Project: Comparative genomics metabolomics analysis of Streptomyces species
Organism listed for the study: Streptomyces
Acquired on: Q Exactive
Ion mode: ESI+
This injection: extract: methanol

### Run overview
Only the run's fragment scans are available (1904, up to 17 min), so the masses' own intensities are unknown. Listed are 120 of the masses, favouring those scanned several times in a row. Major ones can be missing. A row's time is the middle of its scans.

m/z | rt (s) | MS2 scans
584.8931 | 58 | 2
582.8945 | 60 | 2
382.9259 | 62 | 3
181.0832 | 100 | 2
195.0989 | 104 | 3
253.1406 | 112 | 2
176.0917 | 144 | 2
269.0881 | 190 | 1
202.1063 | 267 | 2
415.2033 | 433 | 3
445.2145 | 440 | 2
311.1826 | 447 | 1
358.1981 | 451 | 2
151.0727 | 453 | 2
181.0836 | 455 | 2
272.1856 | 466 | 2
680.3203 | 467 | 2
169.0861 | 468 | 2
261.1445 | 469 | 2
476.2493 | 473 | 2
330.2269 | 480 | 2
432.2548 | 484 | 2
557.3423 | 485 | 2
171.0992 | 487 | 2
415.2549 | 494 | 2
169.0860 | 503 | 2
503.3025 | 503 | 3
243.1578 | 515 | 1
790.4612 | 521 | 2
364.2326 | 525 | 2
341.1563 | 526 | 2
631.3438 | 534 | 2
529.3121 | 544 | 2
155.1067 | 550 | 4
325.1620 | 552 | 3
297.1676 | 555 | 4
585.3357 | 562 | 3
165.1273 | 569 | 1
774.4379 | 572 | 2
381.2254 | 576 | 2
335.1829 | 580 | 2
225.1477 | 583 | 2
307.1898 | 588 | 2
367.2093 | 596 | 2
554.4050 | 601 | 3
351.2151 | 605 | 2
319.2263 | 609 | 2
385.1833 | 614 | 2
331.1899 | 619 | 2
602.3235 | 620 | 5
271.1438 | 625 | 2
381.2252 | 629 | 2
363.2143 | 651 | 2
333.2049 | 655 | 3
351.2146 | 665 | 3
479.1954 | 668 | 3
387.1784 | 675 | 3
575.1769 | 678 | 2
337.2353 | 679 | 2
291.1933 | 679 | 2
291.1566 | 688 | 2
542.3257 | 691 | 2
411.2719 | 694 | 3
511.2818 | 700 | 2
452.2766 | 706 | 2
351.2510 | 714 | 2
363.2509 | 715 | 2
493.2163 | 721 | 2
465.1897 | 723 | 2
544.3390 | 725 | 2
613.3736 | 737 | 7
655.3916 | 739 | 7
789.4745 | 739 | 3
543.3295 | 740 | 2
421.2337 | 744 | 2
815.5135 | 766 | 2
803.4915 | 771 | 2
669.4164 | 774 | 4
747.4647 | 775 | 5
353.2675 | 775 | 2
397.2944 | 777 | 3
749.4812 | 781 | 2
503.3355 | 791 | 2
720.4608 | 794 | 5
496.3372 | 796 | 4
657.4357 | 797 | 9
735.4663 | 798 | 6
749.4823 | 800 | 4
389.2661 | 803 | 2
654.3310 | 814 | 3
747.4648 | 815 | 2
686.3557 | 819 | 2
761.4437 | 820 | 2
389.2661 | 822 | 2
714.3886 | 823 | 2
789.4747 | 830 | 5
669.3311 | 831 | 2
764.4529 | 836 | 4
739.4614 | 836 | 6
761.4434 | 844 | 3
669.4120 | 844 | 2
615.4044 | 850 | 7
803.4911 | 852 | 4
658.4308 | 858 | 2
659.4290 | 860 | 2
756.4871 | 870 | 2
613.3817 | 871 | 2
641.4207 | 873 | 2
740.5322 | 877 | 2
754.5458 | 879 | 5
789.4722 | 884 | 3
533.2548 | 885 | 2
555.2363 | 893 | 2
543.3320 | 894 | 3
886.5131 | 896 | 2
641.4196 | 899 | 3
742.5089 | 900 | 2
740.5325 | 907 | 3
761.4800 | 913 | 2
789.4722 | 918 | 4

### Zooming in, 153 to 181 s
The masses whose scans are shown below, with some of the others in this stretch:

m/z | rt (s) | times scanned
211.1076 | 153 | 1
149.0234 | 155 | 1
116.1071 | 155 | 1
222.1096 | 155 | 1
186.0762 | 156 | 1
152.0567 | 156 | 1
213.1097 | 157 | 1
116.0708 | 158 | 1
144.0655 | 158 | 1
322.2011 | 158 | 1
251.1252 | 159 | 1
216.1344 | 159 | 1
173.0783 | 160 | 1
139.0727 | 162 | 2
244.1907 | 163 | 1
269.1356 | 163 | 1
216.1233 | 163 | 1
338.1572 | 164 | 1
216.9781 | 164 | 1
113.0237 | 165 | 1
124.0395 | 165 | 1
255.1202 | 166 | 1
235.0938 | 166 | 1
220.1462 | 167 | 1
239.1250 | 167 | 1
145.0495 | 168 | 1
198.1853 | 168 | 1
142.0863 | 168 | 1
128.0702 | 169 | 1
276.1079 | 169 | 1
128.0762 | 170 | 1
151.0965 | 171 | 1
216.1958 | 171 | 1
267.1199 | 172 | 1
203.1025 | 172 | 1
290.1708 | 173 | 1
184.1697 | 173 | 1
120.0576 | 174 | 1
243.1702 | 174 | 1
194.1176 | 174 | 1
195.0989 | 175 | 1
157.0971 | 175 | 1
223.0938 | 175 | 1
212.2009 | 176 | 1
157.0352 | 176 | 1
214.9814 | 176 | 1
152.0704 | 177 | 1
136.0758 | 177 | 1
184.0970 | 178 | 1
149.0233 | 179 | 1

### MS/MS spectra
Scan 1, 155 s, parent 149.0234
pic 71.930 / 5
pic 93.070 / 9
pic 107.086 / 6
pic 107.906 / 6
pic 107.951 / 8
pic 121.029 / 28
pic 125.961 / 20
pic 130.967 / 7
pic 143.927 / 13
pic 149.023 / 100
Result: The ion is C8H5O3+.

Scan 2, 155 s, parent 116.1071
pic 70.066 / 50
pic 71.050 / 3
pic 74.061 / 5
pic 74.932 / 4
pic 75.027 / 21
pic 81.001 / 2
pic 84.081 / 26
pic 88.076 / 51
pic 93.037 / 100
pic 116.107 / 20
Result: Best ion formula, uncertain: C6H14NO+.
Peaks: 70.066 = C4H8N+ loss of C2H6O | 74.061 = C3H8NO+ loss of C3H6 | 84.081 = C5H10N+ loss of CH4O | 88.076 = C4H10NO+ loss of C2H4 | 116.107 = C6H14NO+ precursor

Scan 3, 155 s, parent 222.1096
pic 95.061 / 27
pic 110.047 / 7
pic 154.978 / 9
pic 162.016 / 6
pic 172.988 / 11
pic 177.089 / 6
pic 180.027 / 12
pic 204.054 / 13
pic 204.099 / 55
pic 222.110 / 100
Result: Neutral losses: H2O to 204.099, CH3NO to 177.089. No formula scored well. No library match.

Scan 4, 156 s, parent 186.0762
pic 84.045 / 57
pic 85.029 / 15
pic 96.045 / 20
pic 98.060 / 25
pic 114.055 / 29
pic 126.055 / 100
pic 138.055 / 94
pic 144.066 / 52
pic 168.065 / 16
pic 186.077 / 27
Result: The ion is C8H12NO4+.
Peaks: 84.045 = C4H6NO+ | 85.029 = C4H5O2+ | 96.045 = C5H6NO+ loss of C3H6O3 | 98.060 = C5H8NO+ loss of C3H4O3 | 114.055 = C5H8NO2+ loss of C3H4O2 | 126.055 = C6H8NO2+ loss of C2H4O2 | 138.055 = C7H8NO2+ loss of CH4O2 | 144.066 = C6H10NO3+ loss of C2H2O | 168.065 = C8H10NO3+ loss of H2O | 186.077 = C8H12NO4+ precursor

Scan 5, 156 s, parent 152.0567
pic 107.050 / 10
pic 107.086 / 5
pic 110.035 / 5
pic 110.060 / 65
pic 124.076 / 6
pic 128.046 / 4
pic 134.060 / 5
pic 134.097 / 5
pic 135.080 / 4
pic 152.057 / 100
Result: Fragments with one fitting formula: 110.060 C6H8NO+, 110.035 C4H4N3O+, 107.050 C7H7O+. No formula scored well. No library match.

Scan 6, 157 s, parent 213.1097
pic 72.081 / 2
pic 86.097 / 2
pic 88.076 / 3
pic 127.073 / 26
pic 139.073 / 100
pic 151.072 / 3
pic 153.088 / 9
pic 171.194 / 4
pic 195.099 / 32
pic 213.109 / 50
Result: Likely formula C7H12N6O2 ([M+H]+, ion C7H13N6O2+).
Peaks: 195.099 = C7H11N6O+ loss of H2O | 213.109 = C7H13N6O2+ precursor

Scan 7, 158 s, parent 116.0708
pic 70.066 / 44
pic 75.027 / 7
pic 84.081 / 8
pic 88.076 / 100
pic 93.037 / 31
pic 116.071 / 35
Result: Likely formula C5H9NO2 ([M+H]+, ion C5H10NO2+).
Peaks: 70.066 = C4H8N+ loss of CH2O2 | 88.076 = C4H10NO+ loss of CO | 116.071 = C5H10NO2+ precursor

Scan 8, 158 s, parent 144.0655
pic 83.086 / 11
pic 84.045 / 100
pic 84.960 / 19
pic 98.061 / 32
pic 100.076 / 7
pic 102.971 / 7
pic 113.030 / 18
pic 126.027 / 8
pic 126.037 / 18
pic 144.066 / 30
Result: The ion is C6H10NO3+.
Peaks: 84.045 = C4H6NO+ loss of C2H4O2 | 98.061 = C5H8NO+ loss of CH2O2 | 100.076 = C5H10NO+ loss of CO2 | 144.066 = C6H10NO3+ precursor

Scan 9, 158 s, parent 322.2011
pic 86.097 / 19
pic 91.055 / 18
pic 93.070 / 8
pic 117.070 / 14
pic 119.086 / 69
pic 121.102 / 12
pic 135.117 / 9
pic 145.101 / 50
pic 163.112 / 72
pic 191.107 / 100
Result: CFA-L-isoleucine, C18H27NO4, [M+H]+, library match (level 2). SMILES CCC1C=C(C(=O)NC(C(=O)O)C(C)CC)C2CCC(=O)C2C1 The isomer CCC1CC2C(=O)CCC2C(C(=O)N=C(C(=O)O)C(C)CC)C1 fits about as well.
Peaks: 86.097 = C5H12N+ | 91.055 = C7H7+ | 93.070 = C7H9+ | 117.070 = C9H9+ | 119.086 = C9H11+ | 121.102 = C9H13+ | 135.117 = C10H15+ | 145.101 = C11H13+ | 163.112 = C11H15O+ | 191.107 = C12H15O2+

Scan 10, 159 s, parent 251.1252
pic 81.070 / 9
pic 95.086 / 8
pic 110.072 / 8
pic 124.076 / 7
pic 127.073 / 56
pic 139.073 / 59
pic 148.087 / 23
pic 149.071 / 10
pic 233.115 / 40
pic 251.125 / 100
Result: Neutral losses: H2O to 233.115. Tentative formulas, best first: C10H15N6O2+, score 0.80; C12H20NaO4+, score 0.16. Top candidate: [M+H]+ of C10H14N6O2. Assuming C10H15N6O2+: fragment formulas: 233.115 C10H13N6O+, 149.071 C8H9N2O+, 148.087 C8H10N3+, 124.076 C7H10NO+, 110.072 C5H8N3+, 81.070 C6H9+. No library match.

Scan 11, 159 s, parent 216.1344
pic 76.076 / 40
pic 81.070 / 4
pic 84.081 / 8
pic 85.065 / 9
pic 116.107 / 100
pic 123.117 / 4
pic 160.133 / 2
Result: The ion is C9H18N3O3+.
Peaks: 76.076 = C3H10NO+ | 84.081 = C5H10N+ | 85.065 = C5H9O+ | 116.107 = C6H14NO+

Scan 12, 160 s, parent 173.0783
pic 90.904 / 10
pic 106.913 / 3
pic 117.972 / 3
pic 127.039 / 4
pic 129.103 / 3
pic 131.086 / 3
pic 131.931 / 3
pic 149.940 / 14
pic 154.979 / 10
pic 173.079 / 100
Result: Fragments with one fitting formula: 127.039 C6H7O3+. No formula scored well. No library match.

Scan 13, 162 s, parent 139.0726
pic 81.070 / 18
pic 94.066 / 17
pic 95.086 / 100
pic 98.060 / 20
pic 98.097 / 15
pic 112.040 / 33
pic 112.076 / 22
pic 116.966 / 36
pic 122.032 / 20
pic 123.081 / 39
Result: Fragments with one fitting formula: 98.060 C5H8NO+, 94.066 C6H8N+. No formula scored well. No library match.

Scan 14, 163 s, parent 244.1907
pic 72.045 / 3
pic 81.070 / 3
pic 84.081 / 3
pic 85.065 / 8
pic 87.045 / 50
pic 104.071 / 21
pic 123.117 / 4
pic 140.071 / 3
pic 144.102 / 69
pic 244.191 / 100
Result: Likely formula C13H25NO3 ([M+H]+, ion C13H26NO3+). Likely class: Piperidines.
Possible structures for C13H25NO3 [M+H]+ (probability): CC(=O)OCCN1C(C)(C)CC(O)CC1(C)C (in silico) 0.13 | CC1(C)CC(O)CC(C)(C)N1CCCC(=O)O 0.06 | other 0.81
Peaks: 85.065 = C5H9O+ | 87.045 = C4H7O2+ | 104.071 = C4H10NO2+ | 123.117 = C9H15+ | 144.102 = C7H14NO2+ | 244.191 = C13H26NO3+ precursor

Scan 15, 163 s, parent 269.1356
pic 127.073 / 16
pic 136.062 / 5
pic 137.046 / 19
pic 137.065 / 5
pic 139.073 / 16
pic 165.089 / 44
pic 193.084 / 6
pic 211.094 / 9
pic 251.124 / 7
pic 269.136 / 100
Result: Fragments with one fitting formula: 137.046 C5H5N4O+, 136.062 C5H6N5+. No formula scored well. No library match.

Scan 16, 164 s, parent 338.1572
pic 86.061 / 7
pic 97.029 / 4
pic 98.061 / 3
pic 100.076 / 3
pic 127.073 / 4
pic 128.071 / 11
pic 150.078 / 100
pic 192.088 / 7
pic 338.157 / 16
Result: Likely formula C13H19N7O4 ([M+H]+, ion C13H20N7O4+). Likely class: Purine nucleosides.
Peaks: 86.061 = C4H8NO+ | 97.029 = C5H5O2+ | 128.071 = C6H10NO2+ | 150.078 = C6H8N5+ | 192.088 = C8H10N5O+ | 338.157 = C13H20N7O4+ precursor

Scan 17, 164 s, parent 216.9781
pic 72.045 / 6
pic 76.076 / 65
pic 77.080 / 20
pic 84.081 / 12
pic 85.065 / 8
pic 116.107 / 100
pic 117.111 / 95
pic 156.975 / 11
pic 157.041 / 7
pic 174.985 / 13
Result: No formula scored well. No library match.

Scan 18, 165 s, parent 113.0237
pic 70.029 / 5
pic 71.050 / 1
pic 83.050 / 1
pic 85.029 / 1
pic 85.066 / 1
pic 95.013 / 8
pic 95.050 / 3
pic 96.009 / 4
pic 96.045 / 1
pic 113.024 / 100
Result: [M+H]+ of C5H4O3, probably 2-Furoic acid, O=C(O)c1ccco1.

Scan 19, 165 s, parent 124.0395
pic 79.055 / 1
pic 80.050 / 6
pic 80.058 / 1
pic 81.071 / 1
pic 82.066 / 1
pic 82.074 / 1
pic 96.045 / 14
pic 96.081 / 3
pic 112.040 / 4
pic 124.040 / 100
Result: The ion is C6H6NO2+. A better scan would help confirm this.
Possible structures for C6H5NO2 [M+H]+ (probability): nicotinic acid, O=C(O)c1cccnc1 0.37 | Isonicotinic acid, O=C(O)c1ccncc1 0.04 | other 0.59
Peaks: 80.050 = C5H6N+ loss of CO2 | 96.045 = C5H6NO+ loss of CO | 124.040 = C6H6NO2+ precursor

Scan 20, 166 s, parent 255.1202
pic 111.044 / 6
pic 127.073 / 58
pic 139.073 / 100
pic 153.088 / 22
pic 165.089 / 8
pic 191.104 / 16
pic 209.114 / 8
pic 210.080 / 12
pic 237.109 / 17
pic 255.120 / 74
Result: Best ion formula, uncertain: C9H15N6O3+.
Peaks: 165.089 = C6H9N6+ loss of C3H6O3 | 191.104 = C8H11N6+ loss of CH2O2 + H2O | 209.114 = C8H13N6O+ loss of CH2O2 | 237.109 = C9H13N6O2+ loss of H2O | 255.120 = C9H15N6O3+ precursor

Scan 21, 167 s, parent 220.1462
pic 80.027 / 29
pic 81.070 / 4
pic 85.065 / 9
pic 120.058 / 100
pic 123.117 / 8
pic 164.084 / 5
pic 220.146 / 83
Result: Likely formula C11H22ClNO ([M+H]+, ion C11H23ClNO+). Likely class: Piperidines.
Possible structures for C11H22ClNO [M+H]+ (probability): CC1(C)CC(O)CC(C)(C)N1CCCl (in silico) 0.18 | other 0.82
Peaks: 80.027 = C2H7ClN+ | 85.065 = C5H9O+ | 120.058 = C5H11ClN+ | 123.117 = C9H15+ | 164.084 = C7H15ClNO+ loss of C4H8 | 220.146 = C11H23ClNO+ precursor

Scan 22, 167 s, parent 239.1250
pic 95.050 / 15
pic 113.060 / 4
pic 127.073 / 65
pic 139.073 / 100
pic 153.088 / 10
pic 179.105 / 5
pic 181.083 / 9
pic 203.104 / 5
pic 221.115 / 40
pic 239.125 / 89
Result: Best ion formula, uncertain: C11H20NaO4+. The call may need more than this one scan.
Peaks: 95.050 = C6H7O+ | 113.060 = C6H9O2+ | 127.073 = C5H12NaO2+ | 139.073 = C6H12NaO2+ | 153.088 = C7H14NaO2+ loss of C4H6O2 | 179.105 = C9H16NaO2+ loss of C2H4O2 | 181.083 = C8H14NaO3+ loss of C3H6O | 221.115 = C11H18NaO3+ loss of H2O | 239.125 = C11H20NaO4+ precursor

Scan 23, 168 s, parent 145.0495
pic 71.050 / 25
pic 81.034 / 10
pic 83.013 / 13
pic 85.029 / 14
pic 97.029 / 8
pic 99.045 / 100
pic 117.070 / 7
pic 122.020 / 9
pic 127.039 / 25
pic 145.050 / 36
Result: The ion is C6H9O4+.
Peaks: 71.050 = C4H7O+ loss of C2H2O3 | 81.034 = C5H5O+ loss of CH2O2 + H2O | 83.013 = C4H3O2+ loss of C2H6O2 | 85.029 = C4H5O2+ loss of C2H4O2 | 97.029 = C5H5O2+ loss of CH4O2 | 99.045 = C5H7O2+ loss of CH2O2 | 127.039 = C6H7O3+ loss of H2O | 145.050 = C6H9O4+ precursor

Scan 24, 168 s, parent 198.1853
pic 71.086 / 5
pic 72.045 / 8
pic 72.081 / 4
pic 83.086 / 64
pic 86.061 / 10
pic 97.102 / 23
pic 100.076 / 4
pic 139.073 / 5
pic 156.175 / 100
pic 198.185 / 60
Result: Likely formula C12H23NO ([M+H]+, ion C12H24NO+).
Peaks: 71.086 = C5H11+ | 72.045 = C3H6NO+ | 72.081 = C4H10N+ | 83.086 = C6H11+ | 86.061 = C4H8NO+ | 97.102 = C7H13+ | 100.076 = C5H10NO+ loss of C7H14 | 156.175 = C10H22N+ loss of C2H2O | 198.185 = C12H24NO+ precursor

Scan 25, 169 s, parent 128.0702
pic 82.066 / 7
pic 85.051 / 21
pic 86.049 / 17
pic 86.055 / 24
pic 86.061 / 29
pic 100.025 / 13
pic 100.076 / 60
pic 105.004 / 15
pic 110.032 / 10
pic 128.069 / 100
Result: Neutral losses: CO to 100.076, C2H2O to 86.061, CH2O2 to 82.066. Fragments with one fitting formula: 100.076 C5H10NO+, 86.061 C4H8NO+, 82.066 C5H8N+. No formula scored well. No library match.

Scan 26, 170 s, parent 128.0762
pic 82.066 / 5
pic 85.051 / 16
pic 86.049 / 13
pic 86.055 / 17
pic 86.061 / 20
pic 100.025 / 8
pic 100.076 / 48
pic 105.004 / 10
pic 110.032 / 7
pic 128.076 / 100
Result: No formula scored well. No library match.

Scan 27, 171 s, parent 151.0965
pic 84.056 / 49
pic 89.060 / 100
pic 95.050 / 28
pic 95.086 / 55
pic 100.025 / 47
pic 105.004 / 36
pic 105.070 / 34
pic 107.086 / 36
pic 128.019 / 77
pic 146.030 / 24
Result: Tentatively Triethylene glycol, OCCOCCOCCO (C6H14O4, [M+H]+).

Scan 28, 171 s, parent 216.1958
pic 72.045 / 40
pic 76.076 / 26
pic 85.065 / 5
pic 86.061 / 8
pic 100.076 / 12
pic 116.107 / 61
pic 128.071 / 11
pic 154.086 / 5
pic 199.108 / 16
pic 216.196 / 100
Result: Likely formula C12H25NO2 ([M+H]+, ion C12H26NO2+).
Peaks: 72.045 = C3H6NO+ | 76.076 = C3H10NO+ | 85.065 = C5H9O+ | 86.061 = C4H8NO+ | 100.076 = C5H10NO+ | 116.107 = C6H14NO+ | 216.196 = C12H26NO2+ precursor

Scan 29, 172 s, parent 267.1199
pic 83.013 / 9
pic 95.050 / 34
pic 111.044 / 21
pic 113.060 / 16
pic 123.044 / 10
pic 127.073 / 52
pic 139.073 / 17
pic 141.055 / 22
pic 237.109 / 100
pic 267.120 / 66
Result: Best ion formula, uncertain: C10H15N6O3+. Another ion of the same compound would help confirm this.
Peaks: 83.013 = C4H3O2+ | 95.050 = C6H7O+ | 111.044 = C6H7O2+ | 113.060 = C6H9O2+ | 237.109 = C9H13N6O2+ loss of CH2O | 267.120 = C10H15N6O3+ precursor

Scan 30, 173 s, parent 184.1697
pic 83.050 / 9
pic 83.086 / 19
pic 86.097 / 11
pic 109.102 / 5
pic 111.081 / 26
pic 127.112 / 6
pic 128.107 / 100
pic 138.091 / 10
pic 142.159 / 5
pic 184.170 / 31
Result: Likely formula C11H21NO ([M+H]+, ion C11H22NO+).
Peaks: 83.050 = C5H7O+ | 83.086 = C6H11+ | 86.097 = C5H12N+ loss of C6H10O | 109.102 = C8H13+ loss of C3H9NO | 111.081 = C7H11O+ loss of C4H11N | 127.112 = C8H15O+ loss of C3H7N | 128.107 = C7H14NO+ loss of C4H8 | 142.159 = C9H20N+ loss of C2H2O | 184.170 = C11H22NO+ precursor

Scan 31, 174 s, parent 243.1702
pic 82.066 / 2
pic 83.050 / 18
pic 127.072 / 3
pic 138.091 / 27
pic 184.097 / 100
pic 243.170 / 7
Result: Likely formula C12H22N2O3 ([M+H]+, ion C12H23N2O3+).
Peaks: 83.050 = C5H7O+ | 138.091 = C8H12NO+ | 184.097 = C9H14NO3+ loss of C3H9N | 243.170 = C12H23N2O3+ precursor

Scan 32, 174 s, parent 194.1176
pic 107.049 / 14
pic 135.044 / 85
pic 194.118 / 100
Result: The ion is C11H16NO2+.
Peaks: 107.049 = C7H7O+ loss of C4H9NO | 135.044 = C8H7O2+ loss of C3H9N | 194.118 = C11H16NO2+ precursor

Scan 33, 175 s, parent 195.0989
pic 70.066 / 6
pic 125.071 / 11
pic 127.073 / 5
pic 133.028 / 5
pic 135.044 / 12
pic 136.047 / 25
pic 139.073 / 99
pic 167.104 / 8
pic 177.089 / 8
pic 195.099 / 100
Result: Best ion formula, uncertain: C7H11N6O+. Another ion of the same compound would help confirm this.
Peaks: 70.066 = C4H8N+ | 167.104 = C6H11N6+ loss of CO | 177.089 = C7H9N6+ loss of H2O | 195.099 = C7H11N6O+ precursor

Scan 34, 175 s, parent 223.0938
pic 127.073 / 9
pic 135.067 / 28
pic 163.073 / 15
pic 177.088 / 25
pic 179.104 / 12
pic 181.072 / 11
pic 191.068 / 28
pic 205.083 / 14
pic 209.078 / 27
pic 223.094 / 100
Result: Likely formula C8H10N6O2 ([M+H]+, ion C8H11N6O2+).
Peaks: 135.067 = C6H7N4+ loss of C2H4N2O2 | 163.073 = C6H7N6+ loss of C2H4O2 | 177.088 = C7H9N6+ loss of CH2O2 | 179.104 = C7H11N6+ loss of CO2 | 181.072 = C7H9N4O2+ loss of CH2N2 | 191.068 = C7H7N6O+ loss of CH4O | 205.083 = C8H9N6O+ loss of H2O | 209.078 = C7H9N6O2+ loss of CH2 | 223.094 = C8H11N6O2+ precursor

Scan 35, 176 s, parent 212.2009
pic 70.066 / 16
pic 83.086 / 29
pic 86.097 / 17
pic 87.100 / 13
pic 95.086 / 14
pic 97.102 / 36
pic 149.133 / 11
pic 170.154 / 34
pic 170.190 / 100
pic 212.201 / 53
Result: Likely formula C13H25NO ([M+H]+, ion C13H26NO+).
Possible structures for C13H25NO [M+H]+ (probability): N-undec-10-enylacetamide, C=CCCCCCCCCCNC(C)=O 0.15 | other 0.85
Peaks: 70.066 = C4H8N+ | 83.086 = C6H11+ | 86.097 = C5H12N+ | 95.086 = C7H11+ | 97.102 = C7H13+ | 149.133 = C11H17+ | 170.154 = C10H20NO+ loss of C3H6 | 170.190 = C11H24N+ loss of C2H2O | 212.201 = C13H26NO+ precursor

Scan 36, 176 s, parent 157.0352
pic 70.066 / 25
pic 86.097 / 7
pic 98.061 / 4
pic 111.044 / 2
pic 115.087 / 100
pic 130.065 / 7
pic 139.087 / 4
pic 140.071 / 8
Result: No formula scored well. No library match.

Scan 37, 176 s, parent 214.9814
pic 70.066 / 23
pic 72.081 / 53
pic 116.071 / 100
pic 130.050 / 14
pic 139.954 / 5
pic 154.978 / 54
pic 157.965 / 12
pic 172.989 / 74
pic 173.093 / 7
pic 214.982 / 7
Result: No formula scored well. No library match.

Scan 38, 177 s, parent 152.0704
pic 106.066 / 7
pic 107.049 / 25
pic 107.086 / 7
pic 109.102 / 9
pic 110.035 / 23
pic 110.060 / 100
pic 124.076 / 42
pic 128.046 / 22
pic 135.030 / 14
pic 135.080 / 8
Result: Likely Acetaminophen, CC(=O)Nc1ccc(O)cc1 or a close isomer (C8H9NO2, [M+H]+).
Possible structures for C8H9NO2 [M+H]+ (probability): Acetaminophen, CC(=O)Nc1ccc(O)cc1 0.35 | other 0.65
Peaks: 106.066 = C7H8N+ loss of CH2O2 | 107.049 = C7H7O+ loss of CH3NO | 110.060 = C6H8NO+ loss of C2H2O | 124.076 = C7H10NO+ loss of CO

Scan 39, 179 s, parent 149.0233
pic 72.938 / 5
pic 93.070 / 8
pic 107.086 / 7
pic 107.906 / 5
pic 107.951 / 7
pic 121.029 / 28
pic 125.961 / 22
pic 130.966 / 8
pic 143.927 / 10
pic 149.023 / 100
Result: The ion is C8H5O3+.

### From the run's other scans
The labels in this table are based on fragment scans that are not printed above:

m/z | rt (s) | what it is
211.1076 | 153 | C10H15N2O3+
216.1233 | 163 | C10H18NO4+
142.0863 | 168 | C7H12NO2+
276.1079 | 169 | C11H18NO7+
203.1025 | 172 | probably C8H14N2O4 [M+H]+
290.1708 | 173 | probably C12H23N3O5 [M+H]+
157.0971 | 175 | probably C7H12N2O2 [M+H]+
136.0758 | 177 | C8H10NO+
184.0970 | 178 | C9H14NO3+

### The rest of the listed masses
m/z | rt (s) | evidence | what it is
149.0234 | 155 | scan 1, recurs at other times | probably C8H5O3+ (perhaps background, or a peak's tail)
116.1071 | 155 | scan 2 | tentatively C6H14NO+
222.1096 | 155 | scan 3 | unknown
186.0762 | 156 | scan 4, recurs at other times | C8H12NO4+ (perhaps background, or a peak's tail)
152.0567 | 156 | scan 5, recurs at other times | unknown (perhaps background, or a peak's tail)
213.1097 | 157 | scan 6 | probably C7H12N6O2 [M+H]+
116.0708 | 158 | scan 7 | probably C5H9NO2 [M+H]+
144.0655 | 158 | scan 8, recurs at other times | C6H10NO3+ (perhaps background, or a peak's tail)
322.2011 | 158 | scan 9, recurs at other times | putatively CFA-L-isoleucine or an isomer, C18H27NO4 [M+H]+ (perhaps background, or a peak's tail)
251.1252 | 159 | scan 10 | unknown
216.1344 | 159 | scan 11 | C9H18N3O3+
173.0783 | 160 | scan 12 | unknown
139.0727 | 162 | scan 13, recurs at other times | unknown (perhaps background, or a peak's tail)
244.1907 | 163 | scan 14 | probably C13H25NO3 [M+H]+
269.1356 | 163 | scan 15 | unknown
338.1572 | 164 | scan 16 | probably C13H19N7O4 [M+H]+
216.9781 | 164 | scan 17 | unknown
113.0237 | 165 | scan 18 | likely 2-Furoic acid, C5H4O3 [M+H]+
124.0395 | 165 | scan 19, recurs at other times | probably C6H6NO2+ (perhaps background, or a peak's tail)
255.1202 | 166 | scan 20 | tentatively C9H15N6O3+
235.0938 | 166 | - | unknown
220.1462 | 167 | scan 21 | probably C11H22ClNO [M+H]+
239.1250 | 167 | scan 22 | tentatively C11H20NaO4+
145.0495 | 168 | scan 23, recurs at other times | C6H9O4+ (perhaps background, or a peak's tail)
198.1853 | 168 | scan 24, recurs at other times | probably C12H23NO [M+H]+ (perhaps background, or a peak's tail)
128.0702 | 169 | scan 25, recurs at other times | unknown (perhaps background, or a peak's tail)
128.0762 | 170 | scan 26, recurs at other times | unknown (perhaps background, or a peak's tail)
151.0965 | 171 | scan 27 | tentatively Triethylene glycol, C6H14O4 [M+H]+, usually a lab contaminant
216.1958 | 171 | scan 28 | probably C12H25NO2 [M+H]+
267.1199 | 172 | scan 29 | tentatively C10H15N6O3+
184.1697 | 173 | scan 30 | probably C11H21NO [M+H]+
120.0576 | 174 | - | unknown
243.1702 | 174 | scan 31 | probably C12H22N2O3 [M+H]+
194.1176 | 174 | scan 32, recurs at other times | C11H16NO2+ (perhaps background, or a peak's tail)
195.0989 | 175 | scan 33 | tentatively C7H11N6O+
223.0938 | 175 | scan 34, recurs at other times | probably C8H10N6O2 [M+H]+ (perhaps background, or a peak's tail)
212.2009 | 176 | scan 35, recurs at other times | probably C13H25NO [M+H]+ (perhaps background, or a peak's tail)
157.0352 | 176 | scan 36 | unknown
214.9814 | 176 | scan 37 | unknown
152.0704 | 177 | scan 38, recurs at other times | likely Acetaminophen or an isomer, C8H9NO2 [M+H]+ (perhaps background, or a peak's tail)
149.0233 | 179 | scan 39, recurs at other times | probably C8H5O3+ (perhaps background, or a peak's tail)